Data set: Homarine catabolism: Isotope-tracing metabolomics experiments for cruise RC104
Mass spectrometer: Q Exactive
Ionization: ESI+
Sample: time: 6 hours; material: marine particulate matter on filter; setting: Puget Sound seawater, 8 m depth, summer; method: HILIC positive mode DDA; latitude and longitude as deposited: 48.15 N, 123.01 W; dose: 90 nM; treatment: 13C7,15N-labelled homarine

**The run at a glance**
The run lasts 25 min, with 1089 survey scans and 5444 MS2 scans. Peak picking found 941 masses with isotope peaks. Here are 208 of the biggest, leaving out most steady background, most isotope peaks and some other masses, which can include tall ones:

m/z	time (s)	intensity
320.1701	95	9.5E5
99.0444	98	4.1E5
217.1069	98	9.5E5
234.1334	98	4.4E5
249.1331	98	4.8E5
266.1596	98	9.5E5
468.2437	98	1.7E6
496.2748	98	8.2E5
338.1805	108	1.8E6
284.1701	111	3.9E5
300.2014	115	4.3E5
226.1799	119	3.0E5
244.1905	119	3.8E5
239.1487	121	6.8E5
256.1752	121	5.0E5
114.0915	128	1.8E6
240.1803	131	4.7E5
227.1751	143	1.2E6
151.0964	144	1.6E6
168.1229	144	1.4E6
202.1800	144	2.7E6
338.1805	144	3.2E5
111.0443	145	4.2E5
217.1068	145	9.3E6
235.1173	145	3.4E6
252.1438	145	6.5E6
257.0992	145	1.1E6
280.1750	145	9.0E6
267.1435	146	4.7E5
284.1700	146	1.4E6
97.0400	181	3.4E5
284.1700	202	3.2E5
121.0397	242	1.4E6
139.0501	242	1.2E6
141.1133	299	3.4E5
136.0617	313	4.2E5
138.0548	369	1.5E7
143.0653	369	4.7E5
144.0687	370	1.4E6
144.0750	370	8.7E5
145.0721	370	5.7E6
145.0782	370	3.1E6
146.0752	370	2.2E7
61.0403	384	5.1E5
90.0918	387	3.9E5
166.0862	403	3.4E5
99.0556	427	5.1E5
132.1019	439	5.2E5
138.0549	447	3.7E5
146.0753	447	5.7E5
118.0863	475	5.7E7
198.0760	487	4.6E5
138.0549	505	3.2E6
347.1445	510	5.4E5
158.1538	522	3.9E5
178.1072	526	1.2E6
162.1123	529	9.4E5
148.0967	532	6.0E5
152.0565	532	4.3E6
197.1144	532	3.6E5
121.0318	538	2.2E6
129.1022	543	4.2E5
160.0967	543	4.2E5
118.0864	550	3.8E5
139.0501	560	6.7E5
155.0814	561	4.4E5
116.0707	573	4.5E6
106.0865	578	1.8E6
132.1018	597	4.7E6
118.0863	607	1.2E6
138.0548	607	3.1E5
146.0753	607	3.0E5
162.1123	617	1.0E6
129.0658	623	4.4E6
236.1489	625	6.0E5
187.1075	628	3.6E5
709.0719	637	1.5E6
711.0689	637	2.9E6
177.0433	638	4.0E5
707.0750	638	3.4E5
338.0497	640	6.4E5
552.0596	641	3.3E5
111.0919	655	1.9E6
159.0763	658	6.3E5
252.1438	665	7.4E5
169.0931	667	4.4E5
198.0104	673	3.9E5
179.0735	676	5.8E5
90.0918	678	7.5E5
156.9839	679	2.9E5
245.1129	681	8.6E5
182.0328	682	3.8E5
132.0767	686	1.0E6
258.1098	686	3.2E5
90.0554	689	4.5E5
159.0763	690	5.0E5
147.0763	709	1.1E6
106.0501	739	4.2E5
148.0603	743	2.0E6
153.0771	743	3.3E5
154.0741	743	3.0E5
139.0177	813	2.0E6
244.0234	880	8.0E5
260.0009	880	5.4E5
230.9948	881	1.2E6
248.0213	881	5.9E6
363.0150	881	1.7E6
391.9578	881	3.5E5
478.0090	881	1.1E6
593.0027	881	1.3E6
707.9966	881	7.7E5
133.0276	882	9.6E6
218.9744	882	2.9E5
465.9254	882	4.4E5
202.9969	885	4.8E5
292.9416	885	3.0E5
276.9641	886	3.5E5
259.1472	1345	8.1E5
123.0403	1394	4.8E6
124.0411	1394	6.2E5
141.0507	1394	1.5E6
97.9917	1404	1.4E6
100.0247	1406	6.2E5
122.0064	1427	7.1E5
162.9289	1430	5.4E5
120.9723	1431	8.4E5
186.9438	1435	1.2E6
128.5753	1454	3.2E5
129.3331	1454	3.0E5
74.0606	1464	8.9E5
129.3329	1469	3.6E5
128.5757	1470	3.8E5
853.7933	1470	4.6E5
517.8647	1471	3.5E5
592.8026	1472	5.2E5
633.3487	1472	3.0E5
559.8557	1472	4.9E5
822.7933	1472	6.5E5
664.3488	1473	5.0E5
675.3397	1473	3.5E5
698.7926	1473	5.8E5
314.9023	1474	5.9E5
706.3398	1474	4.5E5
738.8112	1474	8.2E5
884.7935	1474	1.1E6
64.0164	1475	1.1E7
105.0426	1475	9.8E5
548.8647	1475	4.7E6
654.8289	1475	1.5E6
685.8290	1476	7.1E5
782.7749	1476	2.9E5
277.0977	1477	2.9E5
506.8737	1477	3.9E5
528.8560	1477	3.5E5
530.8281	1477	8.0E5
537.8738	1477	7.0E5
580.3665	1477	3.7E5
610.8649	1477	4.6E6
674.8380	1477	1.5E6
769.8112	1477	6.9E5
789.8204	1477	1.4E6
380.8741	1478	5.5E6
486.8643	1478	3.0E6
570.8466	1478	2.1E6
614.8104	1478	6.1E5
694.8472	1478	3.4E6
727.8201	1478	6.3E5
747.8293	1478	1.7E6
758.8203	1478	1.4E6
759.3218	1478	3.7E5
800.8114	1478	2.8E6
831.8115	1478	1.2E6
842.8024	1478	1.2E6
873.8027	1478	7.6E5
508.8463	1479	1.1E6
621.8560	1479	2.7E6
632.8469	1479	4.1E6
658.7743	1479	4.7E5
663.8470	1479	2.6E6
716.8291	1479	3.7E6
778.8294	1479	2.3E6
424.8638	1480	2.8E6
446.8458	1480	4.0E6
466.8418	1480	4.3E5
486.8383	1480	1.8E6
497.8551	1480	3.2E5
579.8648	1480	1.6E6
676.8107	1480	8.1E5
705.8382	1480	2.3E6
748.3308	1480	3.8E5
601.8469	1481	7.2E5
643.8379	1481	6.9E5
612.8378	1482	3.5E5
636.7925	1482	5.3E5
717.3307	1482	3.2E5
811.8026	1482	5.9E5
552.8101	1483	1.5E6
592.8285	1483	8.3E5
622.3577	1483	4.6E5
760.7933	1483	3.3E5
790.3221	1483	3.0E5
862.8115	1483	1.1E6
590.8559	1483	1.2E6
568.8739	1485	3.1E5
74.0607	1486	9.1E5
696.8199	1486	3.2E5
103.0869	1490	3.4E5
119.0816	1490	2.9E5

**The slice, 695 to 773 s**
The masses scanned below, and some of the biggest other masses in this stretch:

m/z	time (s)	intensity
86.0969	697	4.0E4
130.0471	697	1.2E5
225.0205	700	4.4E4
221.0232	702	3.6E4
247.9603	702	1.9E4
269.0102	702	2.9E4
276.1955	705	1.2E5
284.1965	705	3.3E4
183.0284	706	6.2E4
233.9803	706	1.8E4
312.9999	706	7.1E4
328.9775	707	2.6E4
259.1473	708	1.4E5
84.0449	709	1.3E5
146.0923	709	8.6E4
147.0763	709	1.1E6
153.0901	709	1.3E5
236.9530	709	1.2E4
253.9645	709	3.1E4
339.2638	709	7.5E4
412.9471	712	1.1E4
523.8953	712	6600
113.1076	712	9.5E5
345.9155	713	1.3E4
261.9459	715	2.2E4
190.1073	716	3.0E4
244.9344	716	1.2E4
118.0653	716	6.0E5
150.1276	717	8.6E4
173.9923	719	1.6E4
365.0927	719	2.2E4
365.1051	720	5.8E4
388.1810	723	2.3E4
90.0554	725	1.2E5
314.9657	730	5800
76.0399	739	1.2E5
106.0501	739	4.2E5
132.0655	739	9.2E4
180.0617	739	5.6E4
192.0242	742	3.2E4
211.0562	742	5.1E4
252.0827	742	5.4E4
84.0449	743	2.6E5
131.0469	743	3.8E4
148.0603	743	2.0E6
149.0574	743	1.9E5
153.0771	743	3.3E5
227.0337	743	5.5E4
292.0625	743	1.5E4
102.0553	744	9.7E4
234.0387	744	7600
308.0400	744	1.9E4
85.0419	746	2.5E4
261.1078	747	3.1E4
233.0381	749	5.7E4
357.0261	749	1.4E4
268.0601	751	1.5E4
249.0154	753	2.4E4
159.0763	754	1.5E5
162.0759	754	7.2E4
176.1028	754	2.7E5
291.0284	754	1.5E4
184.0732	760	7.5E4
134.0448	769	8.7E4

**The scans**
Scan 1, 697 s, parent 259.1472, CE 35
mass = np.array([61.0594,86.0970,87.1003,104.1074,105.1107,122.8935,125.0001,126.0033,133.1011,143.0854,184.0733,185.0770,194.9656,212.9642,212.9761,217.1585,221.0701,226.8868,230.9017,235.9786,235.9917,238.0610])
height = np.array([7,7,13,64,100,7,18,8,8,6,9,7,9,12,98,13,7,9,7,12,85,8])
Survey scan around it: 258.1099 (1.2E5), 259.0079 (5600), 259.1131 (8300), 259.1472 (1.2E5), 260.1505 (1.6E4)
By mass alone: 143.0854 C11H11+, 133.1011 C10H13+, 104.1074 C5H14NO+, 86.0970 C5H12N+.

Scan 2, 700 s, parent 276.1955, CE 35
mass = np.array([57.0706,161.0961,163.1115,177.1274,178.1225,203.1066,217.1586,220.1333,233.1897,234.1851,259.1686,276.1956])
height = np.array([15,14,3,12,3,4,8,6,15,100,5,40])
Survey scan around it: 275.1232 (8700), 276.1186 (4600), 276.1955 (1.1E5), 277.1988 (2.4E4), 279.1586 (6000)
Ion formula C17H26NO2+; adduct and structure open.
Structure candidates for C17H25NO2 [M+H]+, most likely first:
0.10 CC(C)(C)c1cc(C2CC(=O)N2)cc(C(C)(C)C)c1O (in silico)
0.03 3-(3,5-ditert-butyl-2-hydroxyphenyl)prop-2-enamide, CC(C)(C)c1cc(C=CC(N)=O)c(O)c(C(C)(C)C)c1
0.87 none of these
Annotated peaks:
m/z 57.0706 C4H9+
m/z 161.0961 C11H13O+ (loss of C6H13NO)
m/z 177.1274 C12H17O+ (loss of C5H9NO)
m/z 217.1586 C15H21O+ (loss of C2H5NO)
m/z 220.1333 C13H18NO2+ (loss of C4H8)
m/z 233.1897 C16H25O+ (loss of HNCO)
m/z 234.1851 C15H24NO+ (loss of C2H2O)
m/z 276.1956 precursor

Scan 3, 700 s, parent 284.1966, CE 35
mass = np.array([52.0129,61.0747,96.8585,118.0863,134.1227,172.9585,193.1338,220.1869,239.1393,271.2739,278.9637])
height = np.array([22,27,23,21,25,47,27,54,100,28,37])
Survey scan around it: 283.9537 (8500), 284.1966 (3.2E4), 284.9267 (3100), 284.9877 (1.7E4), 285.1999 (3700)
Precursor loses C2H7N to 239.1393, C3H9NO2 to 193.1338. By mass alone: 118.0863 C5H12NO2+.

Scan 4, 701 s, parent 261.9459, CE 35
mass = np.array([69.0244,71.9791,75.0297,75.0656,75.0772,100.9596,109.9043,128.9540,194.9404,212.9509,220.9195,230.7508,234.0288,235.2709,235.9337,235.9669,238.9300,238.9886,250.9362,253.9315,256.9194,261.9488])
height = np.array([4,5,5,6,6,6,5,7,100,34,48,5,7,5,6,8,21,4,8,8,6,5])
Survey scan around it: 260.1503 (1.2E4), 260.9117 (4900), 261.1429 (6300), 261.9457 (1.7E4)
Reads as inorganic or metal-containing ion.

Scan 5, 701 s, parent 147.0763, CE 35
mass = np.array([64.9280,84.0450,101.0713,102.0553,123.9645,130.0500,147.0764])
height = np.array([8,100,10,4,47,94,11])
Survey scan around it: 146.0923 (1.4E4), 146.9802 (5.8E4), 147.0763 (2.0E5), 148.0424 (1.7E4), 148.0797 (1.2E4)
Putatively Glutamine (C5H10N2O3, [M+H]+): C(N)(CCC(=N)O)C(=O)O.
Annotated peaks:
m/z 84.0450 C4H6NO+ (loss of CH5NO2)
m/z 101.0713 C4H9N2O+ (loss of CH2O2)
m/z 102.0553 C4H8NO2+ (loss of CH3NO)
m/z 130.0500 C5H8NO3+ (loss of NH3)
m/z 147.0764 precursor

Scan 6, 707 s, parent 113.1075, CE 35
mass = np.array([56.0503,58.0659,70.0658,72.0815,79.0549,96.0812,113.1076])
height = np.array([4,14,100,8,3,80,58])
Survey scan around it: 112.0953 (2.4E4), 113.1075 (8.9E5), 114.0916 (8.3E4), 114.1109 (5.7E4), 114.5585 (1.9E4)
Likely formula C6H12N2 ([M+H]+, ion C6H13N2+).
Annotated peaks:
m/z 56.0503 C3H6N+ (loss of C3H7N)
m/z 58.0659 C3H8N+ (loss of C3H5N)
m/z 70.0658 C4H8N+ (loss of C2H5N)
m/z 72.0815 C4H10N+ (loss of C2H3N)
m/z 96.0812 C6H10N+ (loss of NH3)
m/z 113.1076 precursor

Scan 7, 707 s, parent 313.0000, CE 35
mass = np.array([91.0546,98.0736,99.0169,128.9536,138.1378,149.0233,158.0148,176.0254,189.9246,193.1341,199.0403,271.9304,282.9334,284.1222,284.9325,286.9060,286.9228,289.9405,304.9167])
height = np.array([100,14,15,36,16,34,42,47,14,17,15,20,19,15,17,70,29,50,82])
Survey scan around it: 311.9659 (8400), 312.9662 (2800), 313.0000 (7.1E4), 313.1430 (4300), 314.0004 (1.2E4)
By mass alone: 149.0233 C8H5O3+, 91.0546 C7H7+.

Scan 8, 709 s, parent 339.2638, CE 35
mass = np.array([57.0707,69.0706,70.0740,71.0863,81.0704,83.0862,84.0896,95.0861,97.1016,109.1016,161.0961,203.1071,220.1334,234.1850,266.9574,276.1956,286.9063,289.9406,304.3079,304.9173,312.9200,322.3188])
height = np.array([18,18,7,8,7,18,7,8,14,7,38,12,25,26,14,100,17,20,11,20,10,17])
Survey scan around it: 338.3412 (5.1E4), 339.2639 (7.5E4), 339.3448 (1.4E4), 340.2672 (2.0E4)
By mass alone: 109.1016 C8H13+, 97.1016 C7H13+, 95.0861 C7H11+, 83.0862 C6H11+, 81.0704 C6H9+.

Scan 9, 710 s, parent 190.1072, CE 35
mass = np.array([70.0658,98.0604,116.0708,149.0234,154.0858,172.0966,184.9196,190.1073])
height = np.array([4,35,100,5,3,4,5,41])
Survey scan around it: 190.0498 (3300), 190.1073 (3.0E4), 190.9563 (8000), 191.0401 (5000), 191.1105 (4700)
Ion formula C8H16NO4+; adduct and structure open. Class: Carboxylic acids and derivatives.
Annotated peaks:
m/z 70.0658 C4H8N+ (loss of C4H8O4)
m/z 98.0604 C5H8NO+ (loss of C3H8O3)
m/z 116.0708 C5H10NO2+ (loss of C3H6O2)
m/z 172.0966 C8H14NO3+ (loss of H2O)
m/z 190.1073 precursor

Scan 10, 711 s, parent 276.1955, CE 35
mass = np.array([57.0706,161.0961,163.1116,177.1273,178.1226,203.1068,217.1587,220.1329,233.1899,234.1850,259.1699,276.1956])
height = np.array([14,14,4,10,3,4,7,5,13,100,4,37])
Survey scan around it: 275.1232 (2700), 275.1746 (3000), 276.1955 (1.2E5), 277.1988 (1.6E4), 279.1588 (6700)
Ion formula C17H26NO2+; adduct and structure open.
Structure candidates for C17H25NO2 [M+H]+, most likely first:
0.10 CC(C)(C)c1cc(C2CC(=O)N2)cc(C(C)(C)C)c1O (in silico)
0.03 3-(3,5-ditert-butyl-2-hydroxyphenyl)prop-2-enamide, CC(C)(C)c1cc(C=CC(N)=O)c(O)c(C(C)(C)C)c1
0.87 none of these
Annotated peaks:
m/z 57.0706 C4H9+
m/z 161.0961 C11H13O+ (loss of C6H13NO)
m/z 177.1273 C12H17O+ (loss of C5H9NO)
m/z 203.1068 C13H15O2+ (loss of C4H11N)
m/z 217.1587 C15H21O+ (loss of C2H5NO)
m/z 220.1329 C13H18NO2+ (loss of C4H8)
m/z 233.1899 C16H25O+ (loss of HNCO)
m/z 234.1850 C15H24NO+ (loss of C2H2O)
m/z 276.1956 precursor

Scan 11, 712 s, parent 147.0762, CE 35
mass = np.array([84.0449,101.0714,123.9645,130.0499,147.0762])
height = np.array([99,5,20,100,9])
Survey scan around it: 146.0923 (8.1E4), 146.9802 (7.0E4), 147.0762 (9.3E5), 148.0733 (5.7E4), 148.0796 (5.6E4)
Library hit: Glutamine; C5H10N2O3; [M+H]+; N=C(O)CCC(N)C(=O)O. Belongs to Organic acids and derivatives > Carboxylic acids and derivatives.
Annotated peaks:
m/z 84.0449 C4H6NO+ (loss of CH5NO2)
m/z 101.0714 C4H9N2O+ (loss of CH2O2)
m/z 130.0499 C5H8NO3+ (loss of NH3)
m/z 147.0762 precursor

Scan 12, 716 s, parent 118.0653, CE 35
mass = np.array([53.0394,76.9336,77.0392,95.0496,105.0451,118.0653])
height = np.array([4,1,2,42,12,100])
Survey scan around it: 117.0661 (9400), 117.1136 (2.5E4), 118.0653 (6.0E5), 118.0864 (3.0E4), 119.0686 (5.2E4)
Ion formula probably C8H8N+.

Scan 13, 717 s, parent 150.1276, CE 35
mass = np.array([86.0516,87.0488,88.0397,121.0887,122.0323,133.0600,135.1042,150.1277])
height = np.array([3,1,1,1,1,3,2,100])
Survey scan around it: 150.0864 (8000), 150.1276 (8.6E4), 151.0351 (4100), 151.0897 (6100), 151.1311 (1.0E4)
Ion formula probably C10H16N+.

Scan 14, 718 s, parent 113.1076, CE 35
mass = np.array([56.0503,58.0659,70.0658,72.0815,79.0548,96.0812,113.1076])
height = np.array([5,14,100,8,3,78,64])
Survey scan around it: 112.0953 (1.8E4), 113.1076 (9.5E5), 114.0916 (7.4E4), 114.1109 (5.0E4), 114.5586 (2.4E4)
Likely formula C6H12N2 ([M+H]+, ion C6H13N2+).
Annotated peaks:
m/z 56.0503 C3H6N+ (loss of C3H7N)
m/z 58.0659 C3H8N+ (loss of C3H5N)
m/z 70.0658 C4H8N+ (loss of C2H5N)
m/z 72.0815 C4H10N+ (loss of C2H3N)
m/z 96.0812 C6H10N+ (loss of NH3)
m/z 113.1076 precursor

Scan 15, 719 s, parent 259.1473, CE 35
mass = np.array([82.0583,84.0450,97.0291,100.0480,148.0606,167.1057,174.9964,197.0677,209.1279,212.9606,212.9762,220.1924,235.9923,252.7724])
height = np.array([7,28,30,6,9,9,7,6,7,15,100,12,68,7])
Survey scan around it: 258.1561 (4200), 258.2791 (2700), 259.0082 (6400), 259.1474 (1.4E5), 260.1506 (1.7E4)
By mass alone: 97.0291 C5H5O2+, 84.0450 C4H6NO+.

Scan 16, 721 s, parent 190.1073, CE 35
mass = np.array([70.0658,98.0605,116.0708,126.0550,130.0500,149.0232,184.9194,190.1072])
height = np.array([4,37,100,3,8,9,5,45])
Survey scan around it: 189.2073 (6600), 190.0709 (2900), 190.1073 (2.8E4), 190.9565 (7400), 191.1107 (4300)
Ion formula C8H16NO4+; adduct and structure open. Class: Carboxylic acids and derivatives.
Annotated peaks:
m/z 70.0658 C4H8N+ (loss of C4H8O4)
m/z 98.0605 C5H8NO+ (loss of C3H8O3)
m/z 116.0708 C5H10NO2+ (loss of C3H6O2)
m/z 130.0500 C5H8NO3+ (loss of C3H8O)
m/z 190.1072 precursor

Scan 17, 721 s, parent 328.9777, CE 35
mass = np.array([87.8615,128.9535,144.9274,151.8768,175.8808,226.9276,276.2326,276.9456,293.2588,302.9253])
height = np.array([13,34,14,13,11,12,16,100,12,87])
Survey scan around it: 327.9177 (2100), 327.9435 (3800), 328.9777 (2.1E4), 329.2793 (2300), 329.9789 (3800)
Reads as inorganic or metal-containing ion.

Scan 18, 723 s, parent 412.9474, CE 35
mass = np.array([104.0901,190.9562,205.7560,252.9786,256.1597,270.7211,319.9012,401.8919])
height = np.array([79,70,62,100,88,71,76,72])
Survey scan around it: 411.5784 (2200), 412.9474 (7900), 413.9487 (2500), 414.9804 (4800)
Reads as inorganic or metal-containing ion.

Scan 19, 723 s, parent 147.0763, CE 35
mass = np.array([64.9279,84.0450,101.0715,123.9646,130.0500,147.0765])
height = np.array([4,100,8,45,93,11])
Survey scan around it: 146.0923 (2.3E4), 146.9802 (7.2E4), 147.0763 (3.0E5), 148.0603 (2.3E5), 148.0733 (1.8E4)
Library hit: Glutamine; C5H10N2O3; [M+H]+; N=C(O)CCC(N)C(=O)O.
Annotated peaks:
m/z 84.0450 C4H6NO+ (loss of CH5NO2)
m/z 101.0715 C4H9N2O+ (loss of CH2O2)
m/z 130.0500 C5H8NO3+ (loss of NH3)
m/z 147.0765 precursor

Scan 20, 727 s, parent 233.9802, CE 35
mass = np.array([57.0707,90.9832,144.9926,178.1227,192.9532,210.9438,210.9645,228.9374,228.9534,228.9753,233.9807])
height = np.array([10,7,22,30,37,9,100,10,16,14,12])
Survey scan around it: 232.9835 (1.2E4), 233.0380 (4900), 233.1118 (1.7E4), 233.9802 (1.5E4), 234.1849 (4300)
Reads as inorganic or metal-containing ion.

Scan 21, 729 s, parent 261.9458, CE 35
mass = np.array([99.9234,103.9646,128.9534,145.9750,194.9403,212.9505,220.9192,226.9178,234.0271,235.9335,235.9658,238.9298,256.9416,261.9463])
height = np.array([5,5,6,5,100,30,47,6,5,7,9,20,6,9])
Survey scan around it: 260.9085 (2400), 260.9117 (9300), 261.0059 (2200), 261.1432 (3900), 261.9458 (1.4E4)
Reads as inorganic or metal-containing ion.

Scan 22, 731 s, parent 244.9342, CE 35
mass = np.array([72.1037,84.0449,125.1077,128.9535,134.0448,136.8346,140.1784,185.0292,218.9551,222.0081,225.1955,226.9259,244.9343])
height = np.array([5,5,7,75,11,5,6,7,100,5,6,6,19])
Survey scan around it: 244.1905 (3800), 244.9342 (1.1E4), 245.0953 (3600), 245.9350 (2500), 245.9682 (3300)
Reads as inorganic or metal-containing ion.

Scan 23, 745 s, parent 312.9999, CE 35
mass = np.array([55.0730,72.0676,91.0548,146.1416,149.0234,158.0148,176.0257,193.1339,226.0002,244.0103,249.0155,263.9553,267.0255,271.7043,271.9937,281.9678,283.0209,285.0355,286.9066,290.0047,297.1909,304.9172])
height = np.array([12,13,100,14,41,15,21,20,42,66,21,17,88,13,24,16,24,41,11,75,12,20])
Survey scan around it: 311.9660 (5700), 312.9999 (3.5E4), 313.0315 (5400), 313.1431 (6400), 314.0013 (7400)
By mass alone: 149.0234 C8H5O3+, 91.0548 C7H7+.

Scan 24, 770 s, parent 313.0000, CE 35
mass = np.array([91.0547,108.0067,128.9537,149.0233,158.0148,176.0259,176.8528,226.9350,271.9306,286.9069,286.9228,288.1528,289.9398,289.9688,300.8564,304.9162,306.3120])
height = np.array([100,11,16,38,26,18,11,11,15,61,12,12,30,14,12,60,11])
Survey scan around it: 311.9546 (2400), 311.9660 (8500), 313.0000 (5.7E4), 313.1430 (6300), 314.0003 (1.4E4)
By mass alone: 149.0233 C8H5O3+, 91.0547 C7H7+.

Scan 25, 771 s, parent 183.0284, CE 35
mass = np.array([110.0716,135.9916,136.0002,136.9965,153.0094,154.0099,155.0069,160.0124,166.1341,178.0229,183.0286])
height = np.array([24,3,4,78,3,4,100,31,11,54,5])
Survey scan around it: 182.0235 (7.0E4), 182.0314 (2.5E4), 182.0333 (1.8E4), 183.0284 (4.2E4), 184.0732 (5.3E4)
Unassigned.

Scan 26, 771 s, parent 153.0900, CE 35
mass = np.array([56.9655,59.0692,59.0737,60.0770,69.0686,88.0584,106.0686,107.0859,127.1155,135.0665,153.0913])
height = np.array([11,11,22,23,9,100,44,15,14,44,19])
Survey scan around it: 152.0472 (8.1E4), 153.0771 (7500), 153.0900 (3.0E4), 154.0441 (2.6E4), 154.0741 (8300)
Precursor loses CH2O2 to 107.0859. By mass alone: 107.0859 C8H11+.

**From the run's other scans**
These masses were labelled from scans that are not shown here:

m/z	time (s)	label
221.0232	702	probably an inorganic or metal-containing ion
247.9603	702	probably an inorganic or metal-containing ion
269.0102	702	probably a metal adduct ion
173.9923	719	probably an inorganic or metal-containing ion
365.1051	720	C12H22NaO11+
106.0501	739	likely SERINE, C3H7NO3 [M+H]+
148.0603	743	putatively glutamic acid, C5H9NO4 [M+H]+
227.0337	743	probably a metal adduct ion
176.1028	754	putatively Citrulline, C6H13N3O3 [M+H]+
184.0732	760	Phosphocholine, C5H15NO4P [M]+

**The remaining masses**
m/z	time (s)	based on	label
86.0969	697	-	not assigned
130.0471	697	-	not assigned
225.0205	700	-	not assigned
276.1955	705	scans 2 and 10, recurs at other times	C17H26NO2+ (perhaps background, or a peak's tail)
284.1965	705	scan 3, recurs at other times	not assigned (perhaps background, or a peak's tail)
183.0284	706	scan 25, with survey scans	probably an isotope peak of 181.0307
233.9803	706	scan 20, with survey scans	probably an isotope peak of 231.9827
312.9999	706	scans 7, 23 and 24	not assigned
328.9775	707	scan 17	probably an inorganic or metal-containing ion
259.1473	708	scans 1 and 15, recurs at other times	not assigned (perhaps background, or a peak's tail)
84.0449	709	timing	probably an in-source fragment of the molecule that gives 147.0763 (putatively Glutamine)
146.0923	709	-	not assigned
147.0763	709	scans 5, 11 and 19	putatively Glutamine, C5H10N2O3 [M+H]+
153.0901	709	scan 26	not assigned
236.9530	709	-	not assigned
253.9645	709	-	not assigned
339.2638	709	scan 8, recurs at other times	not assigned (perhaps background, or a peak's tail)
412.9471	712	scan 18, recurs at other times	probably an inorganic or metal-containing ion (perhaps background, or a peak's tail)
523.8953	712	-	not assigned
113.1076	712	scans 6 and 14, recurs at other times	probably C6H12N2 [M+H]+ (perhaps background, or a peak's tail)
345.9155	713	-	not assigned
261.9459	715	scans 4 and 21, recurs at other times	probably an inorganic or metal-containing ion (perhaps background, or a peak's tail)
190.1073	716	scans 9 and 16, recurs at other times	C8H16NO4+ (perhaps background, or a peak's tail)
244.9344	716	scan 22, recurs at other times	probably an inorganic or metal-containing ion (perhaps background, or a peak's tail)
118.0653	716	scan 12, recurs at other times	tentatively C8H8N+ (perhaps background, or a peak's tail)
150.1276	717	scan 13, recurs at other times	tentatively C10H16N+ (perhaps background, or a peak's tail)
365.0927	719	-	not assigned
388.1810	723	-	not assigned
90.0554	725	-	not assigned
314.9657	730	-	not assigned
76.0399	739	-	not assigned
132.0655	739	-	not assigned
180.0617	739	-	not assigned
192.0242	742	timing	probably [M+2Na-H]+ of the molecule that gives 148.0603 (putatively glutamic acid)
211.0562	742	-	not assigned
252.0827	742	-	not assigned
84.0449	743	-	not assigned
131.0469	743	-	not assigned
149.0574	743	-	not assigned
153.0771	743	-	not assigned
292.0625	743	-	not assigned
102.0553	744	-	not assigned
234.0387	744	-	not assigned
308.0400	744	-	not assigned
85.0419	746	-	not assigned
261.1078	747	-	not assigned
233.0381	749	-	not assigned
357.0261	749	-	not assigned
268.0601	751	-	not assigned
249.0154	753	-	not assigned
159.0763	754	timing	probably [M+H-NH3]+ of the molecule that gives 176.1028 (putatively Citrulline)
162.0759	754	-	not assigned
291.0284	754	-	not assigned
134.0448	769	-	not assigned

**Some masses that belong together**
- At 709 s, 2 masses probably come from one molecule, putatively Glutamine (C5H10N2O3): 147.0763 [M+H]+ and 84.0449 fragment.
- At 743 s, 2 masses probably come from one molecule, putatively glutamic acid (C5H9NO4): 148.0603 [M+H]+ and 192.0242 [M+2Na-H]+.
- At 754 s, 2 masses probably come from one molecule, putatively Citrulline (C6H13N3O3): 176.1028 [M+H]+ and 159.0763 [M+H-NH3]+.